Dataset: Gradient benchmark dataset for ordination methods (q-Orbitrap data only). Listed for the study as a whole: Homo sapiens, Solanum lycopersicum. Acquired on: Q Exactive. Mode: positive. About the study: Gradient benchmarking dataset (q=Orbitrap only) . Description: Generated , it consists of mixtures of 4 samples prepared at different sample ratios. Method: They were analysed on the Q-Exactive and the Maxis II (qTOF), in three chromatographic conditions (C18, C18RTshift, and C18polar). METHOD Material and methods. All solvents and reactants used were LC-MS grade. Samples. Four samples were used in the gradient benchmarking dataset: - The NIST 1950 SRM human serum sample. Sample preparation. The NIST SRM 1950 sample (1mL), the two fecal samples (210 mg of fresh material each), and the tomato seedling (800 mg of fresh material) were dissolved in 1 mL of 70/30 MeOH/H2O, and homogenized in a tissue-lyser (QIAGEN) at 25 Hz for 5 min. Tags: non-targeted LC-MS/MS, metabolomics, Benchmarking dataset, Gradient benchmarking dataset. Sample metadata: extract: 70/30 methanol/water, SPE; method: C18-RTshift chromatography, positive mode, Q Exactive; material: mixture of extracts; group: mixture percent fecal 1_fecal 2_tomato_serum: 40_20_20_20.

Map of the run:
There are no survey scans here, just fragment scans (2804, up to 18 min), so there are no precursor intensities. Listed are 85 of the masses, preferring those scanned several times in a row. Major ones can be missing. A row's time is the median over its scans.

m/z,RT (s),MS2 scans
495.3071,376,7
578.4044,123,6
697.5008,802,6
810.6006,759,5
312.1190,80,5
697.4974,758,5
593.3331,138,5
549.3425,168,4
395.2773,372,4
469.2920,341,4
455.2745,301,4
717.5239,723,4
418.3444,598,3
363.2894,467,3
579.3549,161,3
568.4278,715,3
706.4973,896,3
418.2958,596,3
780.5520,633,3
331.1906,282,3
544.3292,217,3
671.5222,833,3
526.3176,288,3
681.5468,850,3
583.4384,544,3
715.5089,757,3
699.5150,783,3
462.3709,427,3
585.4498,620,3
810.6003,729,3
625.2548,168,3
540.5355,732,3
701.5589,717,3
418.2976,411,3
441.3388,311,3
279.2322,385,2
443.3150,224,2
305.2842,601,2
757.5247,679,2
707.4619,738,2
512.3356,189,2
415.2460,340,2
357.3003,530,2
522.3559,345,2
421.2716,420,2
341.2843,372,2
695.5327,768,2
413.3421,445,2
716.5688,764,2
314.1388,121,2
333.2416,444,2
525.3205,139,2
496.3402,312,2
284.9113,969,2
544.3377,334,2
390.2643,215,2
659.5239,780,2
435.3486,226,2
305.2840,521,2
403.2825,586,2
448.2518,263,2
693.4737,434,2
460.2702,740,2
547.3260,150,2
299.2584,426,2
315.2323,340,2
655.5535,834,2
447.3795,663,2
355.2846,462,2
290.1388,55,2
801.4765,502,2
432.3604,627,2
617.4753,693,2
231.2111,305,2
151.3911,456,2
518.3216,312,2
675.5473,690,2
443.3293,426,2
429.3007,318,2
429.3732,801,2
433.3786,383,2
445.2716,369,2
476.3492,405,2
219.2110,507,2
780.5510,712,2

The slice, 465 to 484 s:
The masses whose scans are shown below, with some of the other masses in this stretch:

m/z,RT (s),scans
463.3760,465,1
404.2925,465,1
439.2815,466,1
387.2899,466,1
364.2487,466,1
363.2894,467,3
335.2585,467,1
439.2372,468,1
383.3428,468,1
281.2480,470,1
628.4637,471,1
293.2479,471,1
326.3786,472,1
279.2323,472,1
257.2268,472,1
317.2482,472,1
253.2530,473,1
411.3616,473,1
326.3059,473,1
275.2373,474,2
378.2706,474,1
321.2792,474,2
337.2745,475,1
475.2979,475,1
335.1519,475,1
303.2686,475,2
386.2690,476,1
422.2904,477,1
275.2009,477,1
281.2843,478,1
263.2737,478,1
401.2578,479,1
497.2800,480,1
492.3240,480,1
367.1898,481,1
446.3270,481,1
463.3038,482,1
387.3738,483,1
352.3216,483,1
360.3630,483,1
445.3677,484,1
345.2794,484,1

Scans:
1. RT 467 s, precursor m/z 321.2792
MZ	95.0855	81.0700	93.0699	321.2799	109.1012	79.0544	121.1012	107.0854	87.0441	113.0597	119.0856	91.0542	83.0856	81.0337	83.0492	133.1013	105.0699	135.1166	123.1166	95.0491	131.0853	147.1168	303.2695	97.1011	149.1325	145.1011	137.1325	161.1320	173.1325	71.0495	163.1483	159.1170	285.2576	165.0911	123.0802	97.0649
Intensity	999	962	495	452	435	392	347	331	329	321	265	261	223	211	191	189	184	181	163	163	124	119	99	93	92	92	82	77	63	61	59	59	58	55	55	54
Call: Composition C21H37O2+; not identified further.
Annotated peaks: 321.2799: C21H37O2+ (precursor); 285.2576: C21H33+ loss of 2 H2O; 173.1325: C13H17+; 165.0911: C10H13O2+; 163.1483: C12H19+; 161.1320: C12H17+; 159.1170: C12H15+; 149.1325: C11H17+; 147.1168: C11H15+; 145.1011: C11H13+; 137.1325: C10H17+; 131.0853: C10H11+; 123.0802: C8H11O+; 119.0856: C9H11+; 113.0597: C6H9O2+; 109.1012: C8H13+; 107.0854: C8H11+; 105.0699: C8H9+; 97.1011: C7H13+; 97.0649: C6H9O+; 95.0855: C7H11+; 95.0491: C6H7O+; 93.0699: C7H9+; 91.0542: C7H7+; 87.0441: C4H7O2+; 83.0856: C6H11+; 83.0492: C5H7O+; 81.0700: C6H9+; 81.0337: C5H5O+; 79.0544: C6H7+; 71.0495: C4H7O+

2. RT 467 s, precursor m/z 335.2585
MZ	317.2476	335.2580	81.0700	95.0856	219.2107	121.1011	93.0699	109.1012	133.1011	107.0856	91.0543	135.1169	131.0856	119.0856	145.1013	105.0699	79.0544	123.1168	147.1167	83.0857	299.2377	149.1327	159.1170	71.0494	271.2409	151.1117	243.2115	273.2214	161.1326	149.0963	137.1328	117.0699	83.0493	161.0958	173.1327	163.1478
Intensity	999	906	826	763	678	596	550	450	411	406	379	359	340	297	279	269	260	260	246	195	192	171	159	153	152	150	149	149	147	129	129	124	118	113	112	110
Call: Composition C21H35O3+; not identified further.
Annotated peaks: 335.2580: C21H35O3+ (precursor); 317.2476: C21H33O2+ loss of H2O; 299.2377: C21H31O+ loss of 2 H2O; 273.2214: C19H29O+ loss of C2H6O2; 243.2115: C18H27+ loss of C3H8O3; 219.2107: C16H27+; 173.1327: C13H17+; 163.1478: C12H19+; 161.1326: C12H17+; 161.0958: C11H13O+; 159.1170: C12H15+; 151.1117: C10H15O+; 149.1327: C11H17+; 149.0963: C10H13O+; 147.1167: C11H15+; 145.1013: C11H13+; 137.1328: C10H17+; 131.0856: C10H11+; 119.0856: C9H11+; 117.0699: C9H9+; 109.1012: C8H13+; 107.0856: C8H11+; 105.0699: C8H9+; 95.0856: C7H11+; 93.0699: C7H9+; 91.0543: C7H7+; 83.0857: C6H11+; 83.0493: C5H7O+; 81.0700: C6H9+; 79.0544: C6H7+; 71.0494: C4H7O+

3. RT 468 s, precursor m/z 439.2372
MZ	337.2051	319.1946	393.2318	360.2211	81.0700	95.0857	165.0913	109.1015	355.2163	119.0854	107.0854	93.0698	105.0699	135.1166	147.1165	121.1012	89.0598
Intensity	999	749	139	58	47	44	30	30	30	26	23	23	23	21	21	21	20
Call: Losses from the precursor: CH2O2 to 393.2318. Formula candidates: C21H35N4O4S+ 0.20.

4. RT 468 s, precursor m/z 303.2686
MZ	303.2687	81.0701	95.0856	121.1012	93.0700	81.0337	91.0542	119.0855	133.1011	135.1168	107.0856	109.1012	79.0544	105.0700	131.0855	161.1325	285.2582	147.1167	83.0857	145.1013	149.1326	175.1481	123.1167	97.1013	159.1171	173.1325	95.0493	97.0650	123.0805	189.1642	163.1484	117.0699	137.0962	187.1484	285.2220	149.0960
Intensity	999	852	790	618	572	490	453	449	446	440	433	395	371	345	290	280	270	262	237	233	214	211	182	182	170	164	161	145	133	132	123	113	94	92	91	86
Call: Composition C21H35O+; not identified further.
Annotated peaks: 303.2687: C21H35O+ (precursor); 285.2582: C21H33+ loss of H2O; 189.1642: C14H21+; 187.1484: C14H19+; 175.1481: C13H19+; 173.1325: C13H17+; 163.1484: C12H19+; 161.1325: C12H17+; 159.1171: C12H15+; 149.1326: C11H17+; 149.0960: C10H13O+; 147.1167: C11H15+; 145.1013: C11H13+; 137.0962: C9H13O+; 131.0855: C10H11+; 123.0805: C8H11O+; 119.0855: C9H11+; 117.0699: C9H9+; 109.1012: C8H13+; 107.0856: C8H11+; 105.0700: C8H9+; 97.1013: C7H13+; 97.0650: C6H9O+; 95.0856: C7H11+; 95.0493: C6H7O+; 93.0700: C7H9+; 91.0542: C7H7+; 83.0857: C6H11+; 81.0701: C6H9+; 81.0337: C5H5O+; 79.0544: C6H7+

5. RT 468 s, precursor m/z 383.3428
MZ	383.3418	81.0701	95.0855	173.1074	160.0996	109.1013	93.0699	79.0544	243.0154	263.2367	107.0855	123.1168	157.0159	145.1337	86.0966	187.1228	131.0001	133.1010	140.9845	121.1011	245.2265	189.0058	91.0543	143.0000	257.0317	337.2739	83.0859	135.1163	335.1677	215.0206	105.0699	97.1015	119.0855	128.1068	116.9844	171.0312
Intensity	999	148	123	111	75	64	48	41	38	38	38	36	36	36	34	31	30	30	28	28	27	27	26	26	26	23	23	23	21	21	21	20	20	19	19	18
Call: Tentative composition C26H43N2+. This ion alone may not settle the call.
Annotated peaks: 383.3418: C26H43N2+ (precursor); 245.2265: C18H29+; 187.1228: C12H15N2+; 173.1074: C11H13N2+; 160.0996: C10H12N2+•; 119.0855: C9H11+; 109.1013: C8H13+; 107.0855: C8H11+; 105.0699: C8H9+; 97.1015: C7H13+; 95.0855: C7H11+; 93.0699: C7H9+; 91.0543: C7H7+; 86.0966: C5H12N+; 83.0859: C6H11+; 81.0701: C6H9+; 79.0544: C6H7+

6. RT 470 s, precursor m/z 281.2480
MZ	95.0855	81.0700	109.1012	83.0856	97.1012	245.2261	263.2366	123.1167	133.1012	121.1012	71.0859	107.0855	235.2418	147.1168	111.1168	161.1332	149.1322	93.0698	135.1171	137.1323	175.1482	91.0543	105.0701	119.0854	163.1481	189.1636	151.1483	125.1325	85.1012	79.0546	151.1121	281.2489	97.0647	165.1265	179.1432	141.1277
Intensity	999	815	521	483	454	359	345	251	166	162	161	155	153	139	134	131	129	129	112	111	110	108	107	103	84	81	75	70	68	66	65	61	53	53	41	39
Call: Composition C18H33O2+; not identified further. Class: Fatty Acyls.
Annotated peaks: 281.2489: C18H33O2+ (precursor); 263.2366: C18H31O+ loss of H2O; 245.2261: C18H29+ loss of 2 H2O; 235.2418: C17H31+ loss of CH2O2; 179.1432: C12H19O+; 165.1265: C11H17O+; 163.1481: C12H19+; 151.1483: C11H19+; 151.1121: C10H15O+; 149.1322: C11H17+; 147.1168: C11H15+; 137.1323: C10H17+; 125.1325: C9H17+; 119.0854: C9H11+; 111.1168: C8H15+; 109.1012: C8H13+; 107.0855: C8H11+; 105.0701: C8H9+; 97.1012: C7H13+; 97.0647: C6H9O+; 95.0855: C7H11+; 93.0698: C7H9+; 91.0543: C7H7+; 85.1012: C6H13+; 83.0856: C6H11+; 81.0700: C6H9+; 79.0546: C6H7+; 71.0859: C5H11+

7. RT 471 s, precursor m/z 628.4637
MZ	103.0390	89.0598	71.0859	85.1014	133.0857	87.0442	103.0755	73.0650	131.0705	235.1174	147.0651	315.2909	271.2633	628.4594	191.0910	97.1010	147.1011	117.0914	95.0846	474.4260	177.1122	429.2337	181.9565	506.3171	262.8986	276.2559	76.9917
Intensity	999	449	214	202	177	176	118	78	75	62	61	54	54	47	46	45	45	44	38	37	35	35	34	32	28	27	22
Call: Tentatively CCCCCCCCCCCCCOCCOCCOCCOCCOCCOCCOCCOCCOCC(=O)O or a related isomer (C31H62O11, [M+NH4]+). Class: Carboxylic acids and derivatives.
Annotated peaks: 628.4594: C31H66NO11+ (precursor); 271.2633: C17H35O2+; 235.1174: C10H19O6+; 191.0910: C8H15O5+; 147.1011: C7H15O3+; 147.0651: C6H11O4+; 131.0705: C6H11O3+; 117.0914: C6H13O2+; 103.0755: C5H11O2+; 103.0390: C4H7O3+; 97.1010: C7H13+; 89.0598: C4H9O2+; 87.0442: C4H7O2+; 85.1014: C6H13+; 73.0650: C4H9O+; 71.0859: C5H11+
Possible structures for C31H62O11 [M+NH4]+ (probability): CCCCCCCCCCCCCOCCOCCOCCOCCOCCOCCOCCOCCOCC(=O)O, p=0.49; something else, p=0.51

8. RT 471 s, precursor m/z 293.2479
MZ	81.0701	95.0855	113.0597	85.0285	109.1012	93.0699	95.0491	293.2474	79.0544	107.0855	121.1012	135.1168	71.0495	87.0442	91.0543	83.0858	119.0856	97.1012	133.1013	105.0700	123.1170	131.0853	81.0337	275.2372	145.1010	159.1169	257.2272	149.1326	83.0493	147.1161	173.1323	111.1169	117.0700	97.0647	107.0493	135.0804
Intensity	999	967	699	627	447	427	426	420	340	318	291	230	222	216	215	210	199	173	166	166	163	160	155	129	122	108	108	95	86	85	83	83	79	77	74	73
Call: Composition C19H33O2+; not identified further.
Annotated peaks: 293.2474: C19H33O2+ (precursor); 275.2372: C19H31O+ loss of H2O; 257.2272: C19H29+ loss of 2 H2O; 159.1169: C12H15+; 149.1326: C11H17+; 147.1161: C11H15+; 145.1010: C11H13+; 135.0804: C9H11O+; 131.0853: C10H11+; 119.0856: C9H11+; 117.0700: C9H9+; 113.0597: C6H9O2+; 111.1169: C8H15+; 109.1012: C8H13+; 107.0855: C8H11+; 107.0493: C7H7O+; 105.0700: C8H9+; 97.1012: C7H13+; 97.0647: C6H9O+; 95.0855: C7H11+; 95.0491: C6H7O+; 93.0699: C7H9+; 91.0543: C7H7+; 87.0442: C4H7O2+; 85.0285: C4H5O2+; 83.0858: C6H11+; 83.0493: C5H7O+; 81.0701: C6H9+; 81.0337: C5H5O+; 79.0544: C6H7+; 71.0495: C4H7O+
Possible structures for C19H32O2 [M+H]+ (probability): 1-hydroxynonadeca-2,5,10-trien-4-one, CCCCCCCCC=CCCCC=CC(=O)C=CCO, p=0.08; something else, p=0.92

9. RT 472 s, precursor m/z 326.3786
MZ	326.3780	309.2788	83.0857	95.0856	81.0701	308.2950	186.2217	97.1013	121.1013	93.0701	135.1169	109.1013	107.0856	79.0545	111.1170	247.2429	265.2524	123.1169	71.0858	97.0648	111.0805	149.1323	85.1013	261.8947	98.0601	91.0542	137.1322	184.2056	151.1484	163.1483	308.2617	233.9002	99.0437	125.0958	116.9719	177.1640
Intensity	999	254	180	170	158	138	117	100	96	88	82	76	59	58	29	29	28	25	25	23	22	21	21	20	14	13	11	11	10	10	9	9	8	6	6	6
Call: Tentative composition C22H48N+. This scan alone may not settle the call.

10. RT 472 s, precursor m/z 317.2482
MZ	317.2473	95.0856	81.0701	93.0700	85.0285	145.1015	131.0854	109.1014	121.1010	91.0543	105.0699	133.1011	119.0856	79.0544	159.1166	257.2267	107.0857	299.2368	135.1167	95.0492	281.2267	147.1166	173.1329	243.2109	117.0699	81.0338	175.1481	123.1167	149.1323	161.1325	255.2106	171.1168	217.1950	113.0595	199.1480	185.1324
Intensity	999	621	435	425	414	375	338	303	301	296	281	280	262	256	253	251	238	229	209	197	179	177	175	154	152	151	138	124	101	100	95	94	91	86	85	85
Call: Composition C21H33O2+; not identified further.
Annotated peaks: 317.2473: C21H33O2+ (precursor); 299.2368: C21H31O+ loss of H2O; 281.2267: C21H29+ loss of 2 H2O; 257.2267: C19H29+ loss of C2H4O2; 255.2106: C19H27+ loss of C2H6O2; 243.2109: C18H27+ loss of C3H6O2; 217.1950: C16H25+; 199.1480: C15H19+; 185.1324: C14H17+; 175.1481: C13H19+; 173.1329: C13H17+; 171.1168: C13H15+; 161.1325: C12H17+; 159.1166: C12H15+; 149.1323: C11H17+; 147.1166: C11H15+; 145.1015: C11H13+; 131.0854: C10H11+; 119.0856: C9H11+; 117.0699: C9H9+; 113.0595: C6H9O2+; 109.1014: C8H13+; 107.0857: C8H11+; 105.0699: C8H9+; 95.0856: C7H11+; 95.0492: C6H7O+; 93.0700: C7H9+; 91.0543: C7H7+; 85.0285: C4H5O2+; 81.0701: C6H9+; 81.0338: C5H5O+; 79.0544: C6H7+

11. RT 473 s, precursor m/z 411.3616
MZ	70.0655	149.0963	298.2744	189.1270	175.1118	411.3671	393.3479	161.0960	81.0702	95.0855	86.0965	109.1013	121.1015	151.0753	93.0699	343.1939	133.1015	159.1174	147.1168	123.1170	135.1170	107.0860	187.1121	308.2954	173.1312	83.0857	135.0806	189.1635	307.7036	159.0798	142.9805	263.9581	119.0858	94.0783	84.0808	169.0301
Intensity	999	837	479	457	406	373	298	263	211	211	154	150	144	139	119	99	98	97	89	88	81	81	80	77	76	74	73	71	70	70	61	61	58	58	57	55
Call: Fragments with one fitting formula: 159.1174 C12H15+, 149.0963 C10H13O+, 147.1168 C11H15+, 135.0806 C9H11O+, 119.0858 C9H11+, 109.1013 C8H13+, 107.0860 C8H11+, 95.0855 C7H11+, 93.0699 C7H9+, 86.0965 C5H12N+, 84.0808 C5H10N+, 83.0857 C6H11+, 81.0702 C6H9+, 70.0655 C4H8N+.

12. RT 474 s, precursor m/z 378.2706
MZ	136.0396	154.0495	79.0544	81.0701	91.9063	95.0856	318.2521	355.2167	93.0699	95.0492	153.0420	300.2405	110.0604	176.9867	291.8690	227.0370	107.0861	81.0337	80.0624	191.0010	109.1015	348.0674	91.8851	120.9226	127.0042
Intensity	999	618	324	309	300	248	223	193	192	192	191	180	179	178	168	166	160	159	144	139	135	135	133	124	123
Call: Fragments with one fitting formula: 154.0495 C7H8NO3+, 110.0604 C6H8NO+, 109.1015 C8H13+, 107.0861 C8H11+, 95.0856 C7H11+, 95.0492 C6H7O+, 93.0699 C7H9+, 81.0701 C6H9+, 81.0337 C5H5O+, 79.0544 C6H7+.

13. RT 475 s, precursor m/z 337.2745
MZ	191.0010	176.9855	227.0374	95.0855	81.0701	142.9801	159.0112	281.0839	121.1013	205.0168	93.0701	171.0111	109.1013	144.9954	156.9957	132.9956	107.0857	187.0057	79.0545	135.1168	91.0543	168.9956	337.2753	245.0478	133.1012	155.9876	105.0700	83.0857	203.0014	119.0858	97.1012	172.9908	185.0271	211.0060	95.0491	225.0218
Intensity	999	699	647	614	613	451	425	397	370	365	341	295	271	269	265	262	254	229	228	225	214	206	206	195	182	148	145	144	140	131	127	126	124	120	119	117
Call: Composition C21H37O3+; not identified further. This scan alone may not settle the call. Much of the strong signal is not assigned to this ion.

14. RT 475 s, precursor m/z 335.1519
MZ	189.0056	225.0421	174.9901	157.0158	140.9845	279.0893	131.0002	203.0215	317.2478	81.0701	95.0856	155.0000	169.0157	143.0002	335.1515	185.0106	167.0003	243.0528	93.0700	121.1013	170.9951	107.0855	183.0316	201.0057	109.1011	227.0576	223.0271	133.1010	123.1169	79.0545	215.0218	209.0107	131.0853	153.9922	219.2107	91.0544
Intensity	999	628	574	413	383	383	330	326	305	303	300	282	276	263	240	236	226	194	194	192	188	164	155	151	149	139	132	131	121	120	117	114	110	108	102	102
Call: Losses from the precursor: C4H8 to 279.0893. Fragments with one fitting formula: 131.0853 C10H11+, 109.1011 C8H13+, 107.0855 C8H11+, 95.0856 C7H11+, 93.0700 C7H9+, 91.0544 C7H7+, 81.0701 C6H9+, 79.0545 C6H7+.

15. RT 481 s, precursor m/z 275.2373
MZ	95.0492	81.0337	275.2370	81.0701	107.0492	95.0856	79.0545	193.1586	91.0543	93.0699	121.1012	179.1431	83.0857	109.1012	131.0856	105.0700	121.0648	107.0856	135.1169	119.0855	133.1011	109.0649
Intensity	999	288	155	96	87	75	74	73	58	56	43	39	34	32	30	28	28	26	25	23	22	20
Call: Composition C19H31O+; not identified further.
Annotated peaks: 275.2370: C19H31O+ (precursor); 193.1586: C13H21O+ loss of C6H10; 107.0492: C7H7O+; 95.0856: C7H11+; 95.0492: C6H7O+; 93.0699: C7H9+; 91.0543: C7H7+; 81.0701: C6H9+; 81.0337: C5H5O+; 79.0545: C6H7+

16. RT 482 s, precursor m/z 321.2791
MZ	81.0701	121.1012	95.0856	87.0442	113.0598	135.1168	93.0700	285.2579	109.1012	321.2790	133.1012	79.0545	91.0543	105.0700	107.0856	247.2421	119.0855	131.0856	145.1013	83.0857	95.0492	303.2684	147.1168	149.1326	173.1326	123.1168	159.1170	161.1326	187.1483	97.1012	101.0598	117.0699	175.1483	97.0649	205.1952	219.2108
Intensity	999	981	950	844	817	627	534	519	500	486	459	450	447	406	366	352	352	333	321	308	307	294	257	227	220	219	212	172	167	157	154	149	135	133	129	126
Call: Tentatively the lipid FA 21:3 (C21H36O2, [M+H]+).
Annotated peaks: 321.2790: C21H37O2+ (precursor); 303.2684: C21H35O+ loss of H2O; 285.2579: C21H33+ loss of 2 H2O; 247.2421: C18H31+ loss of C3H6O2; 219.2108: C16H27+; 205.1952: C15H25+; 175.1483: C13H19+; 173.1326: C13H17+; 161.1326: C12H17+; 159.1170: C12H15+; 149.1326: C11H17+; 147.1168: C11H15+; 145.1013: C11H13+; 131.0856: C10H11+; 119.0855: C9H11+; 117.0699: C9H9+; 113.0598: C6H9O2+; 109.1012: C8H13+; 107.0856: C8H11+; 105.0700: C8H9+; 101.0598: C5H9O2+; 97.1012: C7H13+; 97.0649: C6H9O+; 95.0856: C7H11+; 95.0492: C6H7O+; 93.0700: C7H9+; 91.0543: C7H7+; 87.0442: C4H7O2+; 83.0857: C6H11+; 81.0701: C6H9+; 79.0545: C6H7+

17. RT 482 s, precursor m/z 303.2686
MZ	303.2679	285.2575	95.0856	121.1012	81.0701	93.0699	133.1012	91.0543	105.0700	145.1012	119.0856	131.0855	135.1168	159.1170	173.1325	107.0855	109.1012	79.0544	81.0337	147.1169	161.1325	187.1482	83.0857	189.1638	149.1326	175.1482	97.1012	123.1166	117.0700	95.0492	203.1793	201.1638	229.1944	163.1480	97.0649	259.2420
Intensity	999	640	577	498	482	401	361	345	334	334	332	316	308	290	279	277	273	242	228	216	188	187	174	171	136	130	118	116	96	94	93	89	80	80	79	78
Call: Composition C21H35O+; not identified further.
Annotated peaks: 303.2679: C21H35O+ (precursor); 285.2575: C21H33+ loss of H2O; 259.2420: C19H31+ loss of C2H4O; 229.1944: C17H25+ loss of C4H10O; 203.1793: C15H23+; 201.1638: C15H21+; 189.1638: C14H21+; 187.1482: C14H19+; 175.1482: C13H19+; 173.1325: C13H17+; 163.1480: C12H19+; 161.1325: C12H17+; 159.1170: C12H15+; 149.1326: C11H17+; 147.1169: C11H15+; 145.1012: C11H13+; 131.0855: C10H11+; 119.0856: C9H11+; 117.0700: C9H9+; 109.1012: C8H13+; 107.0855: C8H11+; 105.0700: C8H9+; 97.1012: C7H13+; 97.0649: C6H9O+; 95.0856: C7H11+; 95.0492: C6H7O+; 93.0699: C7H9+; 91.0543: C7H7+; 83.0857: C6H11+; 81.0701: C6H9+; 81.0337: C5H5O+; 79.0544: C6H7+

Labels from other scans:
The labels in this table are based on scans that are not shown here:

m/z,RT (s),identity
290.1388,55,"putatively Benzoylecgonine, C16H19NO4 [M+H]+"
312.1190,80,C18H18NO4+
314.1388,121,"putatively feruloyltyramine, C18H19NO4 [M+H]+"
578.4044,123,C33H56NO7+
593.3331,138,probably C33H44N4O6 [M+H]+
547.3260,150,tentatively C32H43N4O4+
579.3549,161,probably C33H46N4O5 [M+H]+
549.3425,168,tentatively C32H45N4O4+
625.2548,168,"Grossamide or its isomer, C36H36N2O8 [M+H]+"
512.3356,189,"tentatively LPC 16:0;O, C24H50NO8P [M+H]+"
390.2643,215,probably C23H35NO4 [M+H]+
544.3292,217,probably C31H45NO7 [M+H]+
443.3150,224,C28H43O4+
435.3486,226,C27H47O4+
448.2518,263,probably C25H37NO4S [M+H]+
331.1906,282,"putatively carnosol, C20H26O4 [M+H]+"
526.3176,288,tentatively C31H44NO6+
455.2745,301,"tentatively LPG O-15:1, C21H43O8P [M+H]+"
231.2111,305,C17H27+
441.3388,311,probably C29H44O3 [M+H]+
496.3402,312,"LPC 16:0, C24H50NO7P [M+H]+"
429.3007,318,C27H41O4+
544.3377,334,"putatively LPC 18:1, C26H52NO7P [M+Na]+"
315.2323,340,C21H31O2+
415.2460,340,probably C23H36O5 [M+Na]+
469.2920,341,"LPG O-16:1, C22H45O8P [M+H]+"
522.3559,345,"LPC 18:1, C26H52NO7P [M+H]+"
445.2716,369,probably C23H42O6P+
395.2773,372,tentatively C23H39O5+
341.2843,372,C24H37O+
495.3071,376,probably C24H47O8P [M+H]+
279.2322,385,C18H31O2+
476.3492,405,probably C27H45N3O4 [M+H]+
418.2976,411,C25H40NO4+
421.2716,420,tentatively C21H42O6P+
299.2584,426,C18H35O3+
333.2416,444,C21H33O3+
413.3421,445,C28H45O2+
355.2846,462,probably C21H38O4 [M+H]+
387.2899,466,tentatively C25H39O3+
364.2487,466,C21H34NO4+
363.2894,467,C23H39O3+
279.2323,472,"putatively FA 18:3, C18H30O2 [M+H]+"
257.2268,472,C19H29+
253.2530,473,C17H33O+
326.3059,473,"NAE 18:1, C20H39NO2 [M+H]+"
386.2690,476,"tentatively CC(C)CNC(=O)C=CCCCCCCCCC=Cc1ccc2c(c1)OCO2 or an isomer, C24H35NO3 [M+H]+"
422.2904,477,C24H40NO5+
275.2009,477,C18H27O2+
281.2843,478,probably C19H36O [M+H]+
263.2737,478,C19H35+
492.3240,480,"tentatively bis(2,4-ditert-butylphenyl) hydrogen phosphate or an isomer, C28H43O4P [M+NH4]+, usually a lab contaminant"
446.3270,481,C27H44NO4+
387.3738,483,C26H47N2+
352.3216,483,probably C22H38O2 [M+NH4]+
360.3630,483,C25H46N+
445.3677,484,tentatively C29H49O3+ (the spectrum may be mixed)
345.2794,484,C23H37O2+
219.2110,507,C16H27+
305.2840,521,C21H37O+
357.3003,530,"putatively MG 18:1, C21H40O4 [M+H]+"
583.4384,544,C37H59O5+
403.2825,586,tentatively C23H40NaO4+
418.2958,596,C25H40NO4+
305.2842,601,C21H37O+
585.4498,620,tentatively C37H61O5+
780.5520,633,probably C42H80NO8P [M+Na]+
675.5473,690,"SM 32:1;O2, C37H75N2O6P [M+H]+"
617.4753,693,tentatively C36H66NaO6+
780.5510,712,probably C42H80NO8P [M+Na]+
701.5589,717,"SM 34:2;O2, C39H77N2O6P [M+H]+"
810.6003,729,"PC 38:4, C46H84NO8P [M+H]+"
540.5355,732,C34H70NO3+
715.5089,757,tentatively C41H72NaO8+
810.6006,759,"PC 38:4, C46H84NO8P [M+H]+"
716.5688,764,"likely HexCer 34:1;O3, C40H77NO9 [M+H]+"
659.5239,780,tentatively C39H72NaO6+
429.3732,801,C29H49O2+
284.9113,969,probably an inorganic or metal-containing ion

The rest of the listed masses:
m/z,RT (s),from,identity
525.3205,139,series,"probably an ethoxylated polymer, in a series 44.026 Da apart in neutral mass"
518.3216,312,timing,probably [M+Na]+ of the molecule that gives 496.3402 (LPC 16:0)
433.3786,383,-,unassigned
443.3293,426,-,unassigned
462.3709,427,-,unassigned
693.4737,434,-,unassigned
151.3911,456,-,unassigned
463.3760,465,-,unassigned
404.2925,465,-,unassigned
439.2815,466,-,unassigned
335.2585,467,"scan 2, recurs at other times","C21H35O3+ (perhaps background, or a peak's tail)"
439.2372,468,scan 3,unassigned
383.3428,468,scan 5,tentatively C26H43N2+
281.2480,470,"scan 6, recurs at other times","C18H33O2+ (perhaps background, or a peak's tail)"
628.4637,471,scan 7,"tentatively CCCCCCCCCCCCCOCCOCCOCCOCCOCCOCCOCCOCCOCC(=O)O or an isomer, C31H62O11 [M+NH4]+, usually a lab contaminant"
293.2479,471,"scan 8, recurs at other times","C19H33O2+ (perhaps background, or a peak's tail)"
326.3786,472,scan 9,tentatively C22H48N+
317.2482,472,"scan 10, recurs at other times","C21H33O2+ (perhaps background, or a peak's tail)"
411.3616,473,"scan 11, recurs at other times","unassigned (perhaps background, or a peak's tail)"
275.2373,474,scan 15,C19H31O+
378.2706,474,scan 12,unassigned
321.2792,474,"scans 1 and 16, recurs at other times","tentatively FA 21:3, C21H36O2 [M+H]+ (perhaps background, or a peak's tail)"
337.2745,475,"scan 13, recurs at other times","probably C21H37O3+ (the spectrum may be mixed) (perhaps background, or a peak's tail)"
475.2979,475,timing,"probably [M+H]+ of the molecule that gives 492.3240 (C28H43O4P), usually a lab contaminant"
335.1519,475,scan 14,unassigned
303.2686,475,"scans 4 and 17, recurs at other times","C21H35O+ (perhaps background, or a peak's tail)"
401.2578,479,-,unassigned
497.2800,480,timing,"probably [M+Na]+ of the molecule that gives 492.3240 (C28H43O4P), usually a lab contaminant"
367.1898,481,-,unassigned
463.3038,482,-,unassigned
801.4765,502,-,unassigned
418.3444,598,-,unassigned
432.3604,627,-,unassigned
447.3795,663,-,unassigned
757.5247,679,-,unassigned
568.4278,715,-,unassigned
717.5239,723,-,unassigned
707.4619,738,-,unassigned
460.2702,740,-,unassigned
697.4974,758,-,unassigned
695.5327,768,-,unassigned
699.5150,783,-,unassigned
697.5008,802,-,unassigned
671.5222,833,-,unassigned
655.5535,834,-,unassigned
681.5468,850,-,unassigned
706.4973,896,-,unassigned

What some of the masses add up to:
- At 312 s, 2 masses probably come from one molecule, LPC 16:0 (C24H50NO7P): 496.3402 [M+H]+ and 518.3216 [M+Na]+.
- At 480 s, 3 masses probably come from one molecule, tentatively bis(2,4-ditert-butylphenyl) hydrogen phosphate or an isomer (C28H43O4P), usually a lab contaminant: 492.3240 [M+NH4]+, 475.2979 [M+H]+ and 497.2800 [M+Na]+.